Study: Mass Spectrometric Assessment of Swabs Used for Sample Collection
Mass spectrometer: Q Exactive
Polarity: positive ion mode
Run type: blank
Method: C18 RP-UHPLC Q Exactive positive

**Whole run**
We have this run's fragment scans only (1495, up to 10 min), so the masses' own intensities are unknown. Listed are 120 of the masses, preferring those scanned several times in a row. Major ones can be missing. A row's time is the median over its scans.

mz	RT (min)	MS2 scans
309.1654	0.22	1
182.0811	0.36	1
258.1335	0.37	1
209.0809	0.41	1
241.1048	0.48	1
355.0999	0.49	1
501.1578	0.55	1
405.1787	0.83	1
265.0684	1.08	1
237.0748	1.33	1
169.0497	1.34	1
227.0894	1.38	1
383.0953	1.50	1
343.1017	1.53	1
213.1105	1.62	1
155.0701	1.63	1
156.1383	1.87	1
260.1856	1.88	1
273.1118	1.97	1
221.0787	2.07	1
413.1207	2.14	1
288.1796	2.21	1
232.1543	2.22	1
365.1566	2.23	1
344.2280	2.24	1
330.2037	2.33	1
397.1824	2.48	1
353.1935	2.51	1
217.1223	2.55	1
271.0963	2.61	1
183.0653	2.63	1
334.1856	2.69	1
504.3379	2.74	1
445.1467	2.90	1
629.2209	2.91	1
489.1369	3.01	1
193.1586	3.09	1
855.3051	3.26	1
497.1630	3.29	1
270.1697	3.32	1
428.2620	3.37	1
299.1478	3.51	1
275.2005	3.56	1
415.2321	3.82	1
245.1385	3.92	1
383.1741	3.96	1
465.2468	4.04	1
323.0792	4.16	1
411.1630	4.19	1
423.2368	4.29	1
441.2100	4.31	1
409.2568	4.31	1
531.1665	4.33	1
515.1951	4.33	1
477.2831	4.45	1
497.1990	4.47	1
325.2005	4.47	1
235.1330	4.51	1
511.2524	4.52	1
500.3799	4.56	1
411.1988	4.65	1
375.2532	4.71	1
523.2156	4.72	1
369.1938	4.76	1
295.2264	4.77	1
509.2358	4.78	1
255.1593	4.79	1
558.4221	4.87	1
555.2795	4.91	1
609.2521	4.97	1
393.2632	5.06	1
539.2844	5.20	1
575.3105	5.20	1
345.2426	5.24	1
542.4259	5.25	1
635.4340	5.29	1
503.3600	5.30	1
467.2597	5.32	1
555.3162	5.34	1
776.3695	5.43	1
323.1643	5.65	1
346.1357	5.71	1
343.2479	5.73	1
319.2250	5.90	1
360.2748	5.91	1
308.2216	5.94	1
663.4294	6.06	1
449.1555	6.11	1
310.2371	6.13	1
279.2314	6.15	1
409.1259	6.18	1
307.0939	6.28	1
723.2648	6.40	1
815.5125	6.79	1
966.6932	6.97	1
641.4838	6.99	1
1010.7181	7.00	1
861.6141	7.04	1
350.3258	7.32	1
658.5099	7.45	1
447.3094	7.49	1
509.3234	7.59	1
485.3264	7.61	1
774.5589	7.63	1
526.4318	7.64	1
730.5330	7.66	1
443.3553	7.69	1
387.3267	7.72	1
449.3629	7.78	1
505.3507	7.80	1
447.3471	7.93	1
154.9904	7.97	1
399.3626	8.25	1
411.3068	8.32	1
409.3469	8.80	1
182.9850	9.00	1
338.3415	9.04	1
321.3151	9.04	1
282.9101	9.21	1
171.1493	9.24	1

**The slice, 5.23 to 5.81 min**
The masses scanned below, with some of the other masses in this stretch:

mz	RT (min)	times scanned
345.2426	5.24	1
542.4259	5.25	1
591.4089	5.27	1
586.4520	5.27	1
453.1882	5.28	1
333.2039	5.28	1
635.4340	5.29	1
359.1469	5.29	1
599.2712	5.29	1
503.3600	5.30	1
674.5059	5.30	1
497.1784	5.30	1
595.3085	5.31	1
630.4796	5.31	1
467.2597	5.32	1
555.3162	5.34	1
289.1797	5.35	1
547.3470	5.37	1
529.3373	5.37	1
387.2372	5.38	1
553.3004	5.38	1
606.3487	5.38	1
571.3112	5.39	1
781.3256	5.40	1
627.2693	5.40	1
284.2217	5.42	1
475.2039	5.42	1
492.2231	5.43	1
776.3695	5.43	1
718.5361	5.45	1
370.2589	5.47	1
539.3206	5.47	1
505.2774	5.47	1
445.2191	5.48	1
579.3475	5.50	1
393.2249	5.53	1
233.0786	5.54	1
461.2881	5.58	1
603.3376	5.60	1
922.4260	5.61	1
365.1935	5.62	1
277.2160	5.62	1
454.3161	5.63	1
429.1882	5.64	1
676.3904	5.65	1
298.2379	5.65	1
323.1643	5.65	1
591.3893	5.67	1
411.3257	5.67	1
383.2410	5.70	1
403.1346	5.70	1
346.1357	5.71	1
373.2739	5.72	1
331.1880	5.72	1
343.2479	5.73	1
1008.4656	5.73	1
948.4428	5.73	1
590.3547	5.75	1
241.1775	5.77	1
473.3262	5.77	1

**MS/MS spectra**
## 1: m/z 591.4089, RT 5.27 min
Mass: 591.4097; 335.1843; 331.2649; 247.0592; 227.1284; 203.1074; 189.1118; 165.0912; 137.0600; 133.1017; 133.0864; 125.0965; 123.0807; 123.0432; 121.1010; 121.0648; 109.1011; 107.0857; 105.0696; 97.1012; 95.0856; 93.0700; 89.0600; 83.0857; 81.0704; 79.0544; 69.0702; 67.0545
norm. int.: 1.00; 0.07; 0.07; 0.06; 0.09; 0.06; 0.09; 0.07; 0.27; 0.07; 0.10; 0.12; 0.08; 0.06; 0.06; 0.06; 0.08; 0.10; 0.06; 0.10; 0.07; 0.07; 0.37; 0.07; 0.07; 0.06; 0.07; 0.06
[M+Na]+ of C29H60O10; a weak lead is CCCCCCCCCCCOCCOCCOCCOCCOCCOCCOCCOCCOCCO or something close to it. This ion alone may not settle the call. (p = 0.52).
Peak formulas, by exact mass:
- m/z 67.0545 C5H7+
- m/z 69.0702 C5H9+
- m/z 79.0544 C6H7+
- m/z 81.0704 C6H9+
- m/z 83.0857 C6H11+
- m/z 89.0600 C4H9O2+
- m/z 93.0700 C7H9+
- m/z 95.0856 C7H11+
- m/z 97.1012 C7H13+
- m/z 105.0696 C8H9+
- m/z 107.0857 C8H11+
- m/z 109.1011 C8H13+
- m/z 121.0648 C8H9O+
- m/z 121.1010 C9H13+
- m/z 123.0432 C7H7O2+
- m/z 123.0807 C8H11O+
- m/z 125.0965 C8H13O+
- m/z 133.0864 C6H13O3+
- m/z 133.1017 C10H13+
- m/z 137.0600 C8H9O2+
- m/z 165.0912 C10H13O2+
- m/z 189.1118 C9H17O4+
- m/z 203.1074 C13H15O2+
- m/z 227.1284 C12H19O4+
- m/z 591.4097 precursor

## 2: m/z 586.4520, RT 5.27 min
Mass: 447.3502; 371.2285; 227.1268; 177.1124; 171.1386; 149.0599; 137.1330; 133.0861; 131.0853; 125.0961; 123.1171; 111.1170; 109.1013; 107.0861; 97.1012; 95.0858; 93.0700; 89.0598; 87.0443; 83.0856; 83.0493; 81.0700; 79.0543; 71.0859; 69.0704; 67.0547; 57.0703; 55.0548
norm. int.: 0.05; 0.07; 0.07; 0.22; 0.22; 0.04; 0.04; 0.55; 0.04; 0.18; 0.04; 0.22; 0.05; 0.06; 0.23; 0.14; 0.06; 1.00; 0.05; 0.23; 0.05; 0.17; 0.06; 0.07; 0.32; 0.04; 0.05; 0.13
Comes out with scan 1, and the two masses fit one molecule, C29H60O10, as [M+Na]+ there and [M+NH4]+ here. So this ion is probably C29H64NO10+.
Peak formulas, by exact mass:
- m/z 55.0548 C4H7+
- m/z 57.0703 C4H9+
- m/z 69.0704 C5H9+
- m/z 71.0859 C5H11+
- m/z 79.0543 C6H7+
- m/z 81.0700 C6H9+
- m/z 83.0493 C5H7O+
- m/z 83.0856 C6H11+
- m/z 87.0443 C4H7O2+
- m/z 89.0598 C4H9O2+
- m/z 93.0700 C7H9+
- m/z 95.0858 C7H11+
- m/z 97.1012 C7H13+
- m/z 107.0861 C8H11+
- m/z 109.1013 C8H13+
- m/z 111.1170 C8H15+
- m/z 125.0961 C8H13O+
- m/z 133.0861 C6H13O3+
- m/z 149.0599 C9H9O2+
- m/z 171.1386 C10H19O2+
- m/z 177.1124 C8H17O4+
- m/z 371.2285 C16H35O9+
Candidates for C29H60O10 [M+NH4]+, with the chance of each:
- 0.11 CCCCCCCCCCCC(O)COCCOCCOCCOCCOCCOCCOCCOCCO (in silico)
- 0.05 CCCCCCCCCCCOCCOCCOCCOCCOCCOCCOCCOCCOCCO
- 0.84 other

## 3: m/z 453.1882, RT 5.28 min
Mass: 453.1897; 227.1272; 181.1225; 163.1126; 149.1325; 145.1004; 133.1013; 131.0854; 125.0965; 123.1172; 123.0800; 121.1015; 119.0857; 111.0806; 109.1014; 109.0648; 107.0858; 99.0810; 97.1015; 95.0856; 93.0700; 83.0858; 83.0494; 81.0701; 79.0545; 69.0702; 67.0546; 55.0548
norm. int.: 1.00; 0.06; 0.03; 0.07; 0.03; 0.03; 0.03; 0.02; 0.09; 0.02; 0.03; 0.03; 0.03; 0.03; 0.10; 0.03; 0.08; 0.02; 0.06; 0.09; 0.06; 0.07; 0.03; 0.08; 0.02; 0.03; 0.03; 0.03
By mass alone: 163.1126 C11H15O+, 149.1325 C11H17+, 133.1013 C10H13+, 131.0854 C10H11+, 125.0965 C8H13O+, 123.1172 C9H15+, 121.1015 C9H13+, 119.0857 C9H11+, 111.0806 C7H11O+, 109.1014 C8H13+, 109.0648 C7H9O+, 107.0858 C8H11+, 99.0810 C6H11O+, 97.1015 C7H13+, 95.0856 C7H11+, 93.0700 C7H9+, 83.0858 C6H11+, 83.0494 C5H7O+, 81.0701 C6H9+, 79.0545 C6H7+, 69.0702 C5H9+, 67.0546 C5H7+, 55.0548 C4H7+. Ranked ion formulas (unconfirmed): C19H34O10P+ 0.34; C24H30NaO7+ 0.11.

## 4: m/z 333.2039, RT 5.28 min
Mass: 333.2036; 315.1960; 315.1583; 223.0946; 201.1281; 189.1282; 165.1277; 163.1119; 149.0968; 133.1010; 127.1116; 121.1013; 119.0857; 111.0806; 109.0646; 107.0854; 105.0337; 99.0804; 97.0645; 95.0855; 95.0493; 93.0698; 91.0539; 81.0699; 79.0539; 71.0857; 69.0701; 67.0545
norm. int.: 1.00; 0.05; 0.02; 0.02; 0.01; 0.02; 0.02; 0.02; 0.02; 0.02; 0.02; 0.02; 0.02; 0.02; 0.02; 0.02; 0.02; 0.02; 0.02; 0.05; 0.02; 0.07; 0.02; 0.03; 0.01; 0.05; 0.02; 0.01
Ion formula probably C18H30NaO4+. This ion alone may not settle the call. (p = 0.90).
Peak formulas, by exact mass:
- m/z 67.0545 C5H7+
- m/z 69.0701 C5H9+
- m/z 71.0857 C5H11+
- m/z 79.0539 C6H7+
- m/z 81.0699 C6H9+
- m/z 91.0539 C7H7+
- m/z 93.0698 C7H9+
- m/z 95.0493 C6H7O+
- m/z 95.0855 C7H11+
- m/z 97.0645 C6H9O+
- m/z 99.0804 C6H11O+
- m/z 105.0337 C7H5O+
- m/z 107.0854 C8H11+
- m/z 109.0646 C7H9O+
- m/z 111.0806 C7H11O+
- m/z 119.0857 C9H11+
- m/z 121.1013 C9H13+
- m/z 127.1116 C8H15O+
- m/z 133.1010 C10H13+
- m/z 149.0968 C10H13O+
- m/z 163.1119 C11H15O+
- m/z 165.1277 C11H17O+
- m/z 189.1282 C13H17O+
- m/z 223.0946 C10H16NaO4+
- m/z 333.2036 precursor

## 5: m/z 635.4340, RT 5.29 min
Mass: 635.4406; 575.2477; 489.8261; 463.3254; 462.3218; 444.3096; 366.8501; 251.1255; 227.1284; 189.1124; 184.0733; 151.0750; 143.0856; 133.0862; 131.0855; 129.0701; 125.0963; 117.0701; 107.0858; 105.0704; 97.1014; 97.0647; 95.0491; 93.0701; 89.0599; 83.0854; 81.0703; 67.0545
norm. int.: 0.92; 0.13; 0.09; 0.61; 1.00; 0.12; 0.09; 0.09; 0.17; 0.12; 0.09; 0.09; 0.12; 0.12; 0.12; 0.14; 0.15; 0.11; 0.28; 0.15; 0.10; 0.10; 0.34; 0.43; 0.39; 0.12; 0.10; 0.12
By mass alone: 143.0856 C11H11+, 133.0862 C6H13O3+, 131.0855 C10H11+, 129.0701 C10H9+, 125.0963 C8H13O+, 117.0701 C9H9+, 107.0858 C8H11+, 105.0704 C8H9+, 97.1014 C7H13+, 97.0647 C6H9O+, 95.0491 C6H7O+, 93.0701 C7H9+, 89.0599 C4H9O2+, 83.0854 C6H11+, 81.0703 C6H9+, 67.0545 C5H7+.

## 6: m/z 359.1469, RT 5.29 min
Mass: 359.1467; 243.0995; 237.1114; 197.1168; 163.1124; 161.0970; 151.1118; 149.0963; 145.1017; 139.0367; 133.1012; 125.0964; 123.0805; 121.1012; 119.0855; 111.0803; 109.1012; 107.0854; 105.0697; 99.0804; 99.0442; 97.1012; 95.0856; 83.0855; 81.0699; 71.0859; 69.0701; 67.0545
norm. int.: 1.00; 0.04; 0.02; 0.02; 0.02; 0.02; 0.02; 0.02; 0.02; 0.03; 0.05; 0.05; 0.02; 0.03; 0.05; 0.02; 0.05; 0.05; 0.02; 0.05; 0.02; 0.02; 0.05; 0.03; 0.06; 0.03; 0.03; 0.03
Ion formula probably C18H24NaO6+. This scan alone may not settle the call. (p = 0.79).
Peak formulas, by exact mass:
- m/z 67.0545 C5H7+
- m/z 69.0701 C5H9+
- m/z 71.0859 C5H11+
- m/z 81.0699 C6H9+
- m/z 83.0855 C6H11+
- m/z 95.0856 C7H11+
- m/z 97.1012 C7H13+
- m/z 99.0442 C5H7O2+
- m/z 99.0804 C6H11O+
- m/z 105.0697 C8H9+
- m/z 107.0854 C8H11+
- m/z 109.1012 C8H13+
- m/z 111.0803 C7H11O+
- m/z 119.0855 C9H11+
- m/z 121.1012 C9H13+
- m/z 123.0805 C8H11O+
- m/z 125.0964 C8H13O+
- m/z 133.1012 C10H13+
- m/z 139.0367 C5H8NaO3+
- m/z 145.1017 C11H13+
- m/z 149.0963 C10H13O+
- m/z 151.1118 C10H15O+
- m/z 161.0970 C11H13O+
- m/z 163.1124 C11H15O+
- m/z 197.1168 C11H17O3+
- m/z 243.0995 C13H16NaO3+
- m/z 359.1467 precursor

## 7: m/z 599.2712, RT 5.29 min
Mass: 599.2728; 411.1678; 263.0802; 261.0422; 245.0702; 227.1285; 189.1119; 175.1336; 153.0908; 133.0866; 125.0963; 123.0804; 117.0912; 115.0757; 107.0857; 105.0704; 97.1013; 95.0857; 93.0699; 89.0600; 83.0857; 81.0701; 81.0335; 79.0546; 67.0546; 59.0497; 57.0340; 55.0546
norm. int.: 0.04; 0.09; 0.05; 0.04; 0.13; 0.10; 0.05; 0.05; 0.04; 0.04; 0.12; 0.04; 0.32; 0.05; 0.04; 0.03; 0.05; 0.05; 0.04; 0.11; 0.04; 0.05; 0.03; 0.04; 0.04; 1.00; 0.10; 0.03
By mass alone: 125.0963 C8H13O+, 117.0912 C6H13O2+, 115.0757 C6H11O2+, 97.1013 C7H13+, 95.0857 C7H11+, 89.0600 C4H9O2+, 81.0701 C6H9+, 59.0497 C3H7O+, 57.0340 C3H5O+.

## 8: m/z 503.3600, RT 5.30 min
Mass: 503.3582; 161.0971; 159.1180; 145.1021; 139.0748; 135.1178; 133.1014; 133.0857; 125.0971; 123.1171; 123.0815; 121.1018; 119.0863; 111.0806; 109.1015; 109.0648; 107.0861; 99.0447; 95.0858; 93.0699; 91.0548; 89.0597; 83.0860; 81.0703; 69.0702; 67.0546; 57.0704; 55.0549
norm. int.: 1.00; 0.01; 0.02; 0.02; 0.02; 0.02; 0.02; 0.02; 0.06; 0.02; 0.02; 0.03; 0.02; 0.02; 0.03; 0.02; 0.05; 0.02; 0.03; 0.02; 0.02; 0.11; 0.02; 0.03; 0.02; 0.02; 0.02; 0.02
By mass alone: 133.1014 C10H13+, 123.1171 C9H15+, 121.1018 C9H13+, 119.0863 C9H11+, 111.0806 C7H11O+, 109.1015 C8H13+, 109.0648 C7H9O+, 107.0861 C8H11+, 99.0447 C5H7O2+, 95.0858 C7H11+, 93.0699 C7H9+, 91.0548 C7H7+, 89.0597 C4H9O2+, 83.0860 C6H11+, 81.0703 C6H9+, 69.0702 C5H9+, 67.0546 C5H7+, 57.0704 C4H9+, 55.0549 C4H7+.

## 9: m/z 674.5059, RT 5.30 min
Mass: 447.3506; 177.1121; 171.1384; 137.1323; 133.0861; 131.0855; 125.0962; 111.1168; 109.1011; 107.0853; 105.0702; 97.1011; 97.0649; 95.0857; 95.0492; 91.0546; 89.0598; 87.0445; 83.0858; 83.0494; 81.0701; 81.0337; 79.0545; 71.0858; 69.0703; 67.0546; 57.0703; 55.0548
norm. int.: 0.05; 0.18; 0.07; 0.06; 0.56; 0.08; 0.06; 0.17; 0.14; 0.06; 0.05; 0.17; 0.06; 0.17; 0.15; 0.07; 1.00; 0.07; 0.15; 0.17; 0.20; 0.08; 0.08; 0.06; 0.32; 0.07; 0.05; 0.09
[M+NH4]+ of C33H68O12; a weak lead is CCCCCCCCCCCOCCOCCOCCOCCOCCOCCOCCOCCOCCOCCOCCO or something close to it. (p = 0.51).
Peak formulas, by exact mass:
- m/z 55.0548 C4H7+
- m/z 57.0703 C4H9+
- m/z 67.0546 C5H7+
- m/z 69.0703 C5H9+
- m/z 71.0858 C5H11+
- m/z 79.0545 C6H7+
- m/z 81.0337 C5H5O+
- m/z 81.0701 C6H9+
- m/z 83.0494 C5H7O+
- m/z 83.0858 C6H11+
- m/z 87.0445 C4H7O2+
- m/z 89.0598 C4H9O2+
- m/z 91.0546 C7H7+
- m/z 95.0492 C6H7O+
- m/z 95.0857 C7H11+
- m/z 97.0649 C6H9O+
- m/z 97.1011 C7H13+
- m/z 105.0702 C8H9+
- m/z 107.0853 C8H11+
- m/z 109.1011 C8H13+
- m/z 111.1168 C8H15+
- m/z 125.0962 C8H13O+
- m/z 131.0855 C10H11+
- m/z 133.0861 C6H13O3+
- m/z 137.1323 C10H17+
- m/z 171.1384 C10H19O2+
- m/z 177.1121 C8H17O4+

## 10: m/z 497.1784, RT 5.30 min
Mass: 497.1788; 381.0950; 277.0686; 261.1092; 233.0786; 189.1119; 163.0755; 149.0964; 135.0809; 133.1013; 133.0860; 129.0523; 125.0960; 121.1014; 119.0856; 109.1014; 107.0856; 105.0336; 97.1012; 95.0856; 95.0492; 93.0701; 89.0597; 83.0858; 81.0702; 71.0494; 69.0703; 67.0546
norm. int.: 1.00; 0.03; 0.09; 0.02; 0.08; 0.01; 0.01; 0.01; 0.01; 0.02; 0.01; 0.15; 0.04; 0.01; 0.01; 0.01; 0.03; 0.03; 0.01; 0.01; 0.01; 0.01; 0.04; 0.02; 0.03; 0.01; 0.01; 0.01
Ion C25H30NaO9+, likely [M+Na]+ of C25H30O9; structure open. (p = 0.72).
Peak formulas, by exact mass:
- m/z 67.0546 C5H7+
- m/z 69.0703 C5H9+
- m/z 71.0494 C4H7O+
- m/z 81.0702 C6H9+
- m/z 83.0858 C6H11+
- m/z 89.0597 C4H9O2+
- m/z 93.0701 C7H9+
- m/z 95.0492 C6H7O+
- m/z 95.0856 C7H11+
- m/z 97.1012 C7H13+
- m/z 105.0336 C7H5O+
- m/z 107.0856 C8H11+
- m/z 109.1014 C8H13+
- m/z 119.0856 C9H11+
- m/z 121.1014 C9H13+
- m/z 125.0960 C8H13O+
- m/z 129.0523 C4H10NaO3+
- m/z 133.0860 C6H13O3+
- m/z 133.1013 C10H13+
- m/z 135.0809 C9H11O+
- m/z 149.0964 C10H13O+
- m/z 163.0755 C10H11O2+
- m/z 189.1119 C9H17O4+
- m/z 233.0786 C11H14NaO4+
- m/z 261.1092 C13H18NaO4+
- m/z 277.0686 C12H14NaO6+
- m/z 381.0950 C19H18NaO7+
- m/z 497.1788 precursor

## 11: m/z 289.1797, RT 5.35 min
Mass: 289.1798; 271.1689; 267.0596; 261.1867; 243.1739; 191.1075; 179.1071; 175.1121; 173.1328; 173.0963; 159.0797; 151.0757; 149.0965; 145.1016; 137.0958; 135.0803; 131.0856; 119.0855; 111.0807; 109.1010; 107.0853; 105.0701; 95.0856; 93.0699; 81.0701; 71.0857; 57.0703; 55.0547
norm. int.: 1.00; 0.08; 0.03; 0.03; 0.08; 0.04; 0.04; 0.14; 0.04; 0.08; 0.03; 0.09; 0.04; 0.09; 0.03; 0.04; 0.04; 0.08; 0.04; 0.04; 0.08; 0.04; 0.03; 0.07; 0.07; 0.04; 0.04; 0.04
Ion formula C18H25O3+; adduct and structure open. (p = 0.99).
Peak formulas, by exact mass:
- m/z 55.0547 C4H7+
- m/z 57.0703 C4H9+
- m/z 71.0857 C5H11+
- m/z 81.0701 C6H9+
- m/z 93.0699 C7H9+
- m/z 95.0856 C7H11+
- m/z 105.0701 C8H9+
- m/z 107.0853 C8H11+
- m/z 109.1010 C8H13+
- m/z 111.0807 C7H11O+
- m/z 119.0855 C9H11+
- m/z 131.0856 C10H11+
- m/z 135.0803 C9H11O+
- m/z 137.0958 C9H13O+
- m/z 145.1016 C11H13+
- m/z 149.0965 C10H13O+
- m/z 151.0757 C9H11O2+
- m/z 159.0797 C11H11O+
- m/z 173.0963 C12H13O+
- m/z 173.1328 C13H17+
- m/z 175.1121 C12H15O+
- m/z 179.1071 C11H15O2+
- m/z 191.1075 C12H15O2+ (C6H10O lost)
- m/z 243.1739 C17H23O+ (CH2O2 lost)
- m/z 271.1689 C18H23O2+ (H2O lost)
- m/z 289.1798 precursor

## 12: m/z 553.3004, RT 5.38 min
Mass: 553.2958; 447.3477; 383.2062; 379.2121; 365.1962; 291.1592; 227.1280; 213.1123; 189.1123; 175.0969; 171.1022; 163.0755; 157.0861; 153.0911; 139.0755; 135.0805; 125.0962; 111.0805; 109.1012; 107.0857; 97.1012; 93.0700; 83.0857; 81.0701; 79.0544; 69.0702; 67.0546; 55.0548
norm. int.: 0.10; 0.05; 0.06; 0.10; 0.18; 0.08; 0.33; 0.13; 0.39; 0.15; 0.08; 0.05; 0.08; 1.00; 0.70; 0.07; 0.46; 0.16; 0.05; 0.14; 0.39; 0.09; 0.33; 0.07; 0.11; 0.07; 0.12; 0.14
Ion formula probably C29H45O10+. This ion alone may not settle the call. (p = 0.76).
Peak formulas, by exact mass:
- m/z 55.0548 C4H7+
- m/z 67.0546 C5H7+
- m/z 69.0702 C5H9+
- m/z 79.0544 C6H7+
- m/z 81.0701 C6H9+
- m/z 83.0857 C6H11+
- m/z 93.0700 C7H9+
- m/z 97.1012 C7H13+
- m/z 107.0857 C8H11+
- m/z 109.1012 C8H13+
- m/z 111.0805 C7H11O+
- m/z 125.0962 C8H13O+
- m/z 135.0805 C9H11O+
- m/z 139.0755 C8H11O2+
- m/z 153.0911 C9H13O2+
- m/z 157.0861 C8H13O3+
- m/z 163.0755 C10H11O2+
- m/z 171.1022 C9H15O3+
- m/z 175.0969 C8H15O4+
- m/z 189.1123 C9H17O4+
- m/z 213.1123 C11H17O4+
- m/z 227.1280 C12H19O4+
- m/z 291.1592 C17H23O4+
- m/z 365.1962 C20H29O6+
- m/z 379.2121 C21H31O6+
- m/z 383.2062 C20H31O7+
- m/z 553.2958 precursor

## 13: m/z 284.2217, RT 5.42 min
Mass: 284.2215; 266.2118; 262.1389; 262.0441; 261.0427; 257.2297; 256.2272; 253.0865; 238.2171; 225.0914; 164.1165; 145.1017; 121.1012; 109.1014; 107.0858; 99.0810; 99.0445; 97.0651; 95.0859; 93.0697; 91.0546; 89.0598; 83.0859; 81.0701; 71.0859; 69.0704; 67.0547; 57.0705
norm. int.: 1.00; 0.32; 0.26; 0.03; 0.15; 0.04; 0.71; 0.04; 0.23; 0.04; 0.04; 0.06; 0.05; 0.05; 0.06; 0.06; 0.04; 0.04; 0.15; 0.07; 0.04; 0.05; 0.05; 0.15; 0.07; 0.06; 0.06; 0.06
Ion formula C16H30NO3+; adduct and structure open. (p = 0.99).
Peak formulas, by exact mass:
- m/z 57.0705 C4H9+
- m/z 67.0547 C5H7+
- m/z 69.0704 C5H9+
- m/z 71.0859 C5H11+
- m/z 81.0701 C6H9+
- m/z 83.0859 C6H11+
- m/z 91.0546 C7H7+
- m/z 93.0697 C7H9+
- m/z 95.0859 C7H11+
- m/z 97.0651 C6H9O+
- m/z 99.0445 C5H7O2+
- m/z 99.0810 C6H11O+
- m/z 107.0858 C8H11+
- m/z 109.1014 C8H13+
- m/z 121.1012 C9H13+
- m/z 145.1017 C11H13+
- m/z 238.2171 C15H28NO+ (CH2O2 lost)
- m/z 256.2272 C15H30NO2+ (CO lost)
- m/z 266.2118 C16H28NO2+ (H2O lost)
- m/z 284.2215 precursor

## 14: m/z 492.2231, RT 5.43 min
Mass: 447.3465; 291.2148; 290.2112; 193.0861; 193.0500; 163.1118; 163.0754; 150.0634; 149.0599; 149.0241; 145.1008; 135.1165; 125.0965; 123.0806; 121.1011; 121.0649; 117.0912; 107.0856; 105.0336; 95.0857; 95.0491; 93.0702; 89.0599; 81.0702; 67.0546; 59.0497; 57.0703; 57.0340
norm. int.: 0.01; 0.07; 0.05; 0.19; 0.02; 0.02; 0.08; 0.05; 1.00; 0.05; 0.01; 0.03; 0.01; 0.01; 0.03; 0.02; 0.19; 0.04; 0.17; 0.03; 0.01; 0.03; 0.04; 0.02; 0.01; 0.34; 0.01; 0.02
Ion C25H34NO9+, likely [M+NH4]+ of C25H30O9; structure open. (p = 0.96). Class: Benzene and substituted derivatives.
Peak formulas, by exact mass:
- m/z 59.0497 C3H7O+
- m/z 105.0336 C7H5O+
- m/z 117.0912 C6H13O2+
- m/z 149.0241 C8H5O3+
- m/z 149.0599 C9H9O2+
- m/z 163.0754 C10H11O2+
- m/z 193.0861 C11H13O3+
- m/z 290.2112 C18H28NO2+

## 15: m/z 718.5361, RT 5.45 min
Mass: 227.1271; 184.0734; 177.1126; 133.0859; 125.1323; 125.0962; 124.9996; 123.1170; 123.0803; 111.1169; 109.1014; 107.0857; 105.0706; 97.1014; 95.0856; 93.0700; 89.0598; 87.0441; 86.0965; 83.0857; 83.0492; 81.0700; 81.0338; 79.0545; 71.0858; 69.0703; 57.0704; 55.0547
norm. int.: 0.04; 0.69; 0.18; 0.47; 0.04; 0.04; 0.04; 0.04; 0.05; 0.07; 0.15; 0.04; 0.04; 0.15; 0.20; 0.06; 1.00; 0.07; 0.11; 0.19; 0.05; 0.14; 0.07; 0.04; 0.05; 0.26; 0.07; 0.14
phosphatidylcholine; PC 31:1; C39H76NO8P; [M+H]+.
Peak formulas, by exact mass:
- m/z 55.0547 C4H7+
- m/z 57.0704 C4H9+
- m/z 69.0703 C5H9+
- m/z 71.0858 C5H11+
- m/z 81.0338 C5H5O+
- m/z 81.0700 C6H9+
- m/z 83.0492 C5H7O+
- m/z 83.0857 C6H11+
- m/z 86.0965 C5H12N+
- m/z 87.0441 C4H7O2+
- m/z 93.0700 C7H9+
- m/z 95.0856 C7H11+
- m/z 97.1014 C7H13+
- m/z 107.0857 C8H11+
- m/z 109.1014 C8H13+
- m/z 111.1169 C8H15+
- m/z 123.0803 C8H11O+
- m/z 125.1323 C9H17+
- m/z 184.0734 C5H15NO4P+

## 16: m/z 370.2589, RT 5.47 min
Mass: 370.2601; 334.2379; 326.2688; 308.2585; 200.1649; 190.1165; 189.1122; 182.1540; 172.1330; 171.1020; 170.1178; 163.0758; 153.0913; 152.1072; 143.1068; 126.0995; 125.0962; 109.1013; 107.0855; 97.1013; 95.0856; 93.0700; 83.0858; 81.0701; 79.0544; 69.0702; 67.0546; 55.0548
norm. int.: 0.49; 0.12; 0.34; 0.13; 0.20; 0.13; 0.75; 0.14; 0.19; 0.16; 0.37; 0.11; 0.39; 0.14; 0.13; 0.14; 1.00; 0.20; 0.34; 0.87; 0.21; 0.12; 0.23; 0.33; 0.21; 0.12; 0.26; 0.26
Ion formula probably C20H36NO5+. (p = 0.76).
Peak formulas, by exact mass:
- m/z 55.0548 C4H7+
- m/z 67.0546 C5H7+
- m/z 69.0702 C5H9+
- m/z 79.0544 C6H7+
- m/z 81.0701 C6H9+
- m/z 83.0858 C6H11+
- m/z 93.0700 C7H9+
- m/z 95.0856 C7H11+
- m/z 97.1013 C7H13+
- m/z 107.0855 C8H11+
- m/z 109.1013 C8H13+
- m/z 125.0962 C8H13O+
- m/z 143.1068 C8H15O2+
- m/z 152.1072 C9H14NO+
- m/z 153.0913 C9H13O2+
- m/z 163.0758 C10H11O2+
- m/z 170.1178 C9H16NO2+
- m/z 171.1020 C9H15O3+
- m/z 172.1330 C9H18NO2+
- m/z 182.1540 C11H20NO+
- m/z 189.1122 C9H17O4+
- m/z 200.1649 C11H22NO2+
- m/z 308.2585 C19H34NO2+ (CH2O3 lost)
- m/z 326.2688 C19H36NO3+ (CO2 lost)
- m/z 334.2379 C20H32NO3+ (2 H2O lost)
- m/z 370.2601 precursor

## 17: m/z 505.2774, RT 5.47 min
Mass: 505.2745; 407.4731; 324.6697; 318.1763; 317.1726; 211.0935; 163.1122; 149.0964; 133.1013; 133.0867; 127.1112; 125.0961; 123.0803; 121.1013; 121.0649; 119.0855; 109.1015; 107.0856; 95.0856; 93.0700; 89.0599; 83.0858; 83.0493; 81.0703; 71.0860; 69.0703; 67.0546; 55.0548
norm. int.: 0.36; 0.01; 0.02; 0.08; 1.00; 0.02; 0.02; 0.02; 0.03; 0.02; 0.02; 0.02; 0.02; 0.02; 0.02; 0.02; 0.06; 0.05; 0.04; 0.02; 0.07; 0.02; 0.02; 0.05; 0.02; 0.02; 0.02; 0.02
Ion C26H42NaO8+, likely [M+Na]+ of C26H42O8; structure open. (p = 0.94).
Peak formulas, by exact mass:
- m/z 81.0703 C6H9+
- m/z 89.0599 C4H9O2+
- m/z 95.0856 C7H11+
- m/z 107.0856 C8H11+
- m/z 109.1015 C8H13+
- m/z 317.1726 C17H26NaO4+
- m/z 505.2745 precursor

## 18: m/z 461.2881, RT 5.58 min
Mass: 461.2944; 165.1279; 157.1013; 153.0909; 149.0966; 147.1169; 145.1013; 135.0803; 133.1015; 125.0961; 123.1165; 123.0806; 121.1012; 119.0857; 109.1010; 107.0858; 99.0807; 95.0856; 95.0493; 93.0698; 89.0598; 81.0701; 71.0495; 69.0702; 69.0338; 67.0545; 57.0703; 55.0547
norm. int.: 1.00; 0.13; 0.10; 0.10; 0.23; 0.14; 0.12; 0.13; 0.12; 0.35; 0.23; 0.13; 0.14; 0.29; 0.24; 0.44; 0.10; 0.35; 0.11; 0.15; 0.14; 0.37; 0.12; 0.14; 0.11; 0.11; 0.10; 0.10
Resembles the [M+Na]+ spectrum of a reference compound (CC(=O)OC1C(O)C(C)(O)C(C=CC(=O)O)C2(C)CCCC(C)(C)C12, m/z 377.1935); the precursor differs by +C6H12. (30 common, 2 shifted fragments) So [M+Na]+ of C25H42O6. The scaffold is a hypothesis.
Peak formulas, by exact mass:
- m/z 55.0547 C4H7+
- m/z 57.0703 C4H9+
- m/z 67.0545 C5H7+
- m/z 69.0338 C4H5O+
- m/z 69.0702 C5H9+
- m/z 71.0495 C4H7O+
- m/z 81.0701 C6H9+
- m/z 93.0698 C7H9+
- m/z 95.0493 C6H7O+
- m/z 95.0856 C7H11+
- m/z 107.0858 C8H11+
- m/z 109.1010 C8H13+
- m/z 119.0857 C9H11+
- m/z 121.1012 C9H13+
- m/z 123.0806 C8H11O+
- m/z 123.1165 C9H15+
- m/z 125.0961 C8H13O+
- m/z 133.1015 C10H13+
- m/z 135.0803 C9H11O+
- m/z 145.1013 C11H13+
- m/z 147.1169 C11H15+
- m/z 149.0966 C10H13O+
- m/z 157.1013 C12H13+
- m/z 165.1279 C11H17O+

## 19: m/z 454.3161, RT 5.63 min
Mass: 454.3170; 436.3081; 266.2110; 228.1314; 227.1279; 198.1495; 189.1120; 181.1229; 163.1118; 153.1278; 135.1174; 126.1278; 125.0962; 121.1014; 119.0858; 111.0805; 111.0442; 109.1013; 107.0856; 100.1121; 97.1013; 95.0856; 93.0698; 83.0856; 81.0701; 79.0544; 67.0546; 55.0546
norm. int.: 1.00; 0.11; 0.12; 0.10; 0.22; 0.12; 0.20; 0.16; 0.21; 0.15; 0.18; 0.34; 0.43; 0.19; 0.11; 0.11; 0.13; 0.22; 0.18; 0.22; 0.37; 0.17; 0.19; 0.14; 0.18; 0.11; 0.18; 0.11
Ion formula probably C25H44NO6+. (p = 0.77).
Peak formulas, by exact mass:
- m/z 55.0546 C4H7+
- m/z 67.0546 C5H7+
- m/z 79.0544 C6H7+
- m/z 81.0701 C6H9+
- m/z 83.0856 C6H11+
- m/z 93.0698 C7H9+
- m/z 95.0856 C7H11+
- m/z 97.1013 C7H13+
- m/z 100.1121 C6H14N+
- m/z 107.0856 C8H11+
- m/z 109.1013 C8H13+
- m/z 111.0442 C6H7O2+
- m/z 111.0805 C7H11O+
- m/z 119.0858 C9H11+
- m/z 121.1014 C9H13+
- m/z 125.0962 C8H13O+
- m/z 126.1278 C8H16N+
- m/z 135.1174 C10H15+
- m/z 153.1278 C10H17O+
- m/z 163.1118 C11H15O+
- m/z 181.1229 C11H17O2+
- m/z 189.1120 C9H17O4+
- m/z 198.1495 C11H20NO2+
- m/z 227.1279 C12H19O4+
- m/z 266.2110 C16H28NO2+
- m/z 454.3170 precursor

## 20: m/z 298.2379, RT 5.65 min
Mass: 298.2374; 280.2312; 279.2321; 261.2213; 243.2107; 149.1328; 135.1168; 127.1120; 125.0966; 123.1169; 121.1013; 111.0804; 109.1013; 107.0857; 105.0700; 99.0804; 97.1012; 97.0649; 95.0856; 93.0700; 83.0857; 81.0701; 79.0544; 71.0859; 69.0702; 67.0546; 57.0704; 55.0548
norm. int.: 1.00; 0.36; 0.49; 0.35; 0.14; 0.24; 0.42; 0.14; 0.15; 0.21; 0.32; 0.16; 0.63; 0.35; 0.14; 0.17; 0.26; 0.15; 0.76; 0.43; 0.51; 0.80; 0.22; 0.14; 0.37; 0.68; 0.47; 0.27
Ion formula probably C17H32NO3+. (p = 0.80).
Peak formulas, by exact mass:
- m/z 55.0548 C4H7+
- m/z 57.0704 C4H9+
- m/z 67.0546 C5H7+
- m/z 69.0702 C5H9+
- m/z 71.0859 C5H11+
- m/z 79.0544 C6H7+
- m/z 81.0701 C6H9+
- m/z 83.0857 C6H11+
- m/z 93.0700 C7H9+
- m/z 95.0856 C7H11+
- m/z 97.0649 C6H9O+
- m/z 97.1012 C7H13+
- m/z 99.0804 C6H11O+
- m/z 105.0700 C8H9+
- m/z 107.0857 C8H11+
- m/z 109.1013 C8H13+
- m/z 111.0804 C7H11O+
- m/z 121.1013 C9H13+
- m/z 123.1169 C9H15+
- m/z 125.0966 C8H13O+
- m/z 127.1120 C8H15O+
- m/z 135.1168 C10H15+
- m/z 149.1328 C11H17+
- m/z 298.2374 precursor

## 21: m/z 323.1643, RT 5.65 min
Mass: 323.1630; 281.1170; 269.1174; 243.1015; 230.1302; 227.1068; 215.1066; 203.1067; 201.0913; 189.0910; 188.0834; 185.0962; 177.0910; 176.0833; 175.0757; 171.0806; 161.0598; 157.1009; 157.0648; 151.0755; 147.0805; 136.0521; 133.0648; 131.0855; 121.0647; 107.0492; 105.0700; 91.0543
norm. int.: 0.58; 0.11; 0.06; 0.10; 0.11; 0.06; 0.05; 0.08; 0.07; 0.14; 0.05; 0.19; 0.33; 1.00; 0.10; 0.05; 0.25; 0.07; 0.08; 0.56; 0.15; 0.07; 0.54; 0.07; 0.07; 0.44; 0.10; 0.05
Precursor ion composition C21H23O3+; no structure assigned.
Peak formulas, by exact mass:
- m/z 91.0543 C7H7+
- m/z 105.0700 C8H9+
- m/z 107.0492 C7H7O+
- m/z 121.0647 C8H9O+
- m/z 131.0855 C10H11+
- m/z 133.0648 C9H9O+
- m/z 147.0805 C10H11O+
- m/z 151.0755 C9H11O2+
- m/z 157.0648 C11H9O+
- m/z 157.1009 C12H13+
- m/z 161.0598 C10H9O2+
- m/z 171.0806 C12H11O+
- m/z 175.0757 C11H11O2+
- m/z 176.0833 C11H12O2+•
- m/z 177.0910 C11H13O2+
- m/z 185.0962 C13H13O+
- m/z 189.0910 C12H13O2+
- m/z 201.0913 C13H13O2+
- m/z 203.1067 C13H15O2+
- m/z 215.1066 C14H15O2+
- m/z 227.1068 C15H15O2+ (C6H8O lost)
- m/z 230.1302 C15H18O2+•
- m/z 243.1015 C15H15O3+ (C6H8 lost)
- m/z 269.1174 C17H17O3+ (C4H6 lost)
- m/z 281.1170 C18H17O3+ (C3H6 lost)
- m/z 323.1630 precursor

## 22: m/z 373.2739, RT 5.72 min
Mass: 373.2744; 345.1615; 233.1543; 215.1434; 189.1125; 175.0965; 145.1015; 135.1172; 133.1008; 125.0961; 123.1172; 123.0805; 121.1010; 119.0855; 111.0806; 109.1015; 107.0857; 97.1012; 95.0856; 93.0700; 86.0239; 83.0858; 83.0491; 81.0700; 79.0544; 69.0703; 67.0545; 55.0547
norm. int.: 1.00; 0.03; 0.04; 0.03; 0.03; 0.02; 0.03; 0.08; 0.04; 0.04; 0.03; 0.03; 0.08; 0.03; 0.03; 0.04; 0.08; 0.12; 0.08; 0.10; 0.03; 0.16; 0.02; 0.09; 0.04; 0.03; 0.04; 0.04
Ion formula C24H37O3+; adduct and structure open. (p = 0.99).
Peak formulas, by exact mass:
- m/z 55.0547 C4H7+
- m/z 67.0545 C5H7+
- m/z 69.0703 C5H9+
- m/z 79.0544 C6H7+
- m/z 81.0700 C6H9+
- m/z 83.0491 C5H7O+
- m/z 83.0858 C6H11+
- m/z 93.0700 C7H9+
- m/z 95.0856 C7H11+
- m/z 97.1012 C7H13+
- m/z 107.0857 C8H11+
- m/z 109.1015 C8H13+
- m/z 111.0806 C7H11O+
- m/z 119.0855 C9H11+
- m/z 121.1010 C9H13+
- m/z 123.0805 C8H11O+
- m/z 123.1172 C9H15+
- m/z 125.0961 C8H13O+
- m/z 133.1008 C10H13+
- m/z 135.1172 C10H15+
- m/z 145.1015 C11H13+
- m/z 215.1434 C15H19O+
- m/z 233.1543 C15H21O2+
- m/z 373.2744 precursor

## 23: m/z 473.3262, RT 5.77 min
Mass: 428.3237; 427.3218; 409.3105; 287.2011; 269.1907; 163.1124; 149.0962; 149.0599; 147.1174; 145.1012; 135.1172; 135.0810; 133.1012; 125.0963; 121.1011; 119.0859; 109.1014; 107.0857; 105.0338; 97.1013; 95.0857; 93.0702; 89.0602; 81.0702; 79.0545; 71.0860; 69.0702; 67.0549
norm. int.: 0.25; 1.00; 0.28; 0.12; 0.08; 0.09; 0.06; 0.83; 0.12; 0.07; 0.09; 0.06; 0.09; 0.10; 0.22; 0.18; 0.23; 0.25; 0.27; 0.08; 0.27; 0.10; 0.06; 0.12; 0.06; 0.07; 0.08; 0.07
Ion formula C29H45O5+; adduct and structure open. (p = 0.99).
Peak formulas, by exact mass:
- m/z 67.0549 C5H7+
- m/z 69.0702 C5H9+
- m/z 71.0860 C5H11+
- m/z 79.0545 C6H7+
- m/z 81.0702 C6H9+
- m/z 93.0702 C7H9+
- m/z 95.0857 C7H11+
- m/z 97.1013 C7H13+
- m/z 105.0338 C7H5O+
- m/z 107.0857 C8H11+
- m/z 109.1014 C8H13+
- m/z 119.0859 C9H11+
- m/z 121.1011 C9H13+
- m/z 125.0963 C8H13O+
- m/z 133.1012 C10H13+
- m/z 135.0810 C9H11O+
- m/z 135.1172 C10H15+
- m/z 145.1012 C11H13+
- m/z 147.1174 C11H15+
- m/z 149.0599 C9H9O2+
- m/z 149.0962 C10H13O+
- m/z 163.1124 C11H15O+
- m/z 269.1907 C19H25O+
- m/z 287.2011 C19H27O2+
- m/z 409.3105 C28H41O2+ (CH2O2 + H2O lost)
- m/z 427.3218 C28H43O3+ (CH2O2 lost)

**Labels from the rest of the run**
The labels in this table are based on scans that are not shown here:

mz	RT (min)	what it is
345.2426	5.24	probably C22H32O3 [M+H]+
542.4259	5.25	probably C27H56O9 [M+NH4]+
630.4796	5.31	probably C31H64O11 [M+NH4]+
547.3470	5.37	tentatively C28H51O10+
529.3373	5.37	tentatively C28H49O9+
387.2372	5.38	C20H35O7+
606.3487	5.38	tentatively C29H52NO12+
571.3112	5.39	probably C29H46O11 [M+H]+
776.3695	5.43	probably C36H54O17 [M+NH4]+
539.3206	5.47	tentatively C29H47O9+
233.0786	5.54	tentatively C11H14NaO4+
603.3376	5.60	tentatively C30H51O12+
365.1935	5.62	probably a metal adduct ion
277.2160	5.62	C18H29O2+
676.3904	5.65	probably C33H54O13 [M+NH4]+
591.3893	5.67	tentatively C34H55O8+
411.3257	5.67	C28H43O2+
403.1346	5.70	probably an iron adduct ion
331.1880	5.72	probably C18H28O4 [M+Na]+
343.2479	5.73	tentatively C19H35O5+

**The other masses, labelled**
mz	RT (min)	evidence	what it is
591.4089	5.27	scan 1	tentatively CCCCCCCCCCCOCCOCCOCCOCCOCCOCCOCCOCCOCCO or an isomer, C29H60O10 [M+Na]+, usually a lab contaminant
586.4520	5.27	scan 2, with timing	probably [M+NH4]+ of the molecule that gives 591.4089 (tentatively CCCCCCCCCCCOCCOCCOCCOCCOCCOCCOCCOCCOCCO or an isomer), usually a lab contaminant
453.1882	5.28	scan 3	unlabelled
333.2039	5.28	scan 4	tentatively C18H30NaO4+
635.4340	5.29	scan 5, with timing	probably [M+Na]+ of the molecule that gives 630.4796 (C31H64O11)
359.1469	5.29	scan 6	tentatively C18H24NaO6+
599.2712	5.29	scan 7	unlabelled
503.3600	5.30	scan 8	unlabelled
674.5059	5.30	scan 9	tentatively CCCCCCCCCCCOCCOCCOCCOCCOCCOCCOCCOCCOCCOCCOCCO or an isomer, C33H68O12 [M+NH4]+, usually a lab contaminant
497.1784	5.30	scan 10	probably C25H30O9 [M+Na]+
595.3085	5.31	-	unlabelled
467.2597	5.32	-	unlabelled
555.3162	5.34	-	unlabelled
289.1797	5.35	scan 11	C18H25O3+
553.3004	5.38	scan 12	tentatively C29H45O10+
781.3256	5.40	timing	probably [M+Na]+ of the molecule that gives 776.3695 (C36H54O17)
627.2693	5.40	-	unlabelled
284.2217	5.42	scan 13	C16H30NO3+
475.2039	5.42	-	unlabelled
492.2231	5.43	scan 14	probably C25H30O9 [M+NH4]+
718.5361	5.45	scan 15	PC 31:1, C39H76NO8P [M+H]+
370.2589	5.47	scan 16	tentatively C20H36NO5+
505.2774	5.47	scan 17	probably C26H42O8 [M+Na]+
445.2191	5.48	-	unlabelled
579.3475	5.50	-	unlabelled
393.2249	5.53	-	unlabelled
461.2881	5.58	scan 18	probably C25H42O6 [M+Na]+
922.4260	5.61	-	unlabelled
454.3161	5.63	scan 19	tentatively C25H44NO6+
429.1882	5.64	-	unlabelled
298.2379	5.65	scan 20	tentatively C17H32NO3+
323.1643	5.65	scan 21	C21H23O3+
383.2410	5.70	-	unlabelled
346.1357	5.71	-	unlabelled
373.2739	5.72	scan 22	C24H37O3+
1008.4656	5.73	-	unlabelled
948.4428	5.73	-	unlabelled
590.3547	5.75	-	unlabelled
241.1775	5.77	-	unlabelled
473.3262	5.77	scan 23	C29H45O5+

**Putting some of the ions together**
- At 5.27 min, 2 masses probably come from one molecule, tentatively CCCCCCCCCCCOCCOCCOCCOCCOCCOCCOCCOCCOCCO or an isomer (C29H60O10), usually a lab contaminant: 591.4089 [M+Na]+ and 586.4520 [M+NH4]+.
- At 5.31 min, 2 masses probably come from one molecule, C31H64O11: 630.4796 [M+NH4]+ and 635.4340 [M+Na]+.
- At 5.43 min, 2 masses probably come from one molecule, C36H54O17: 776.3695 [M+NH4]+ and 781.3256 [M+Na]+.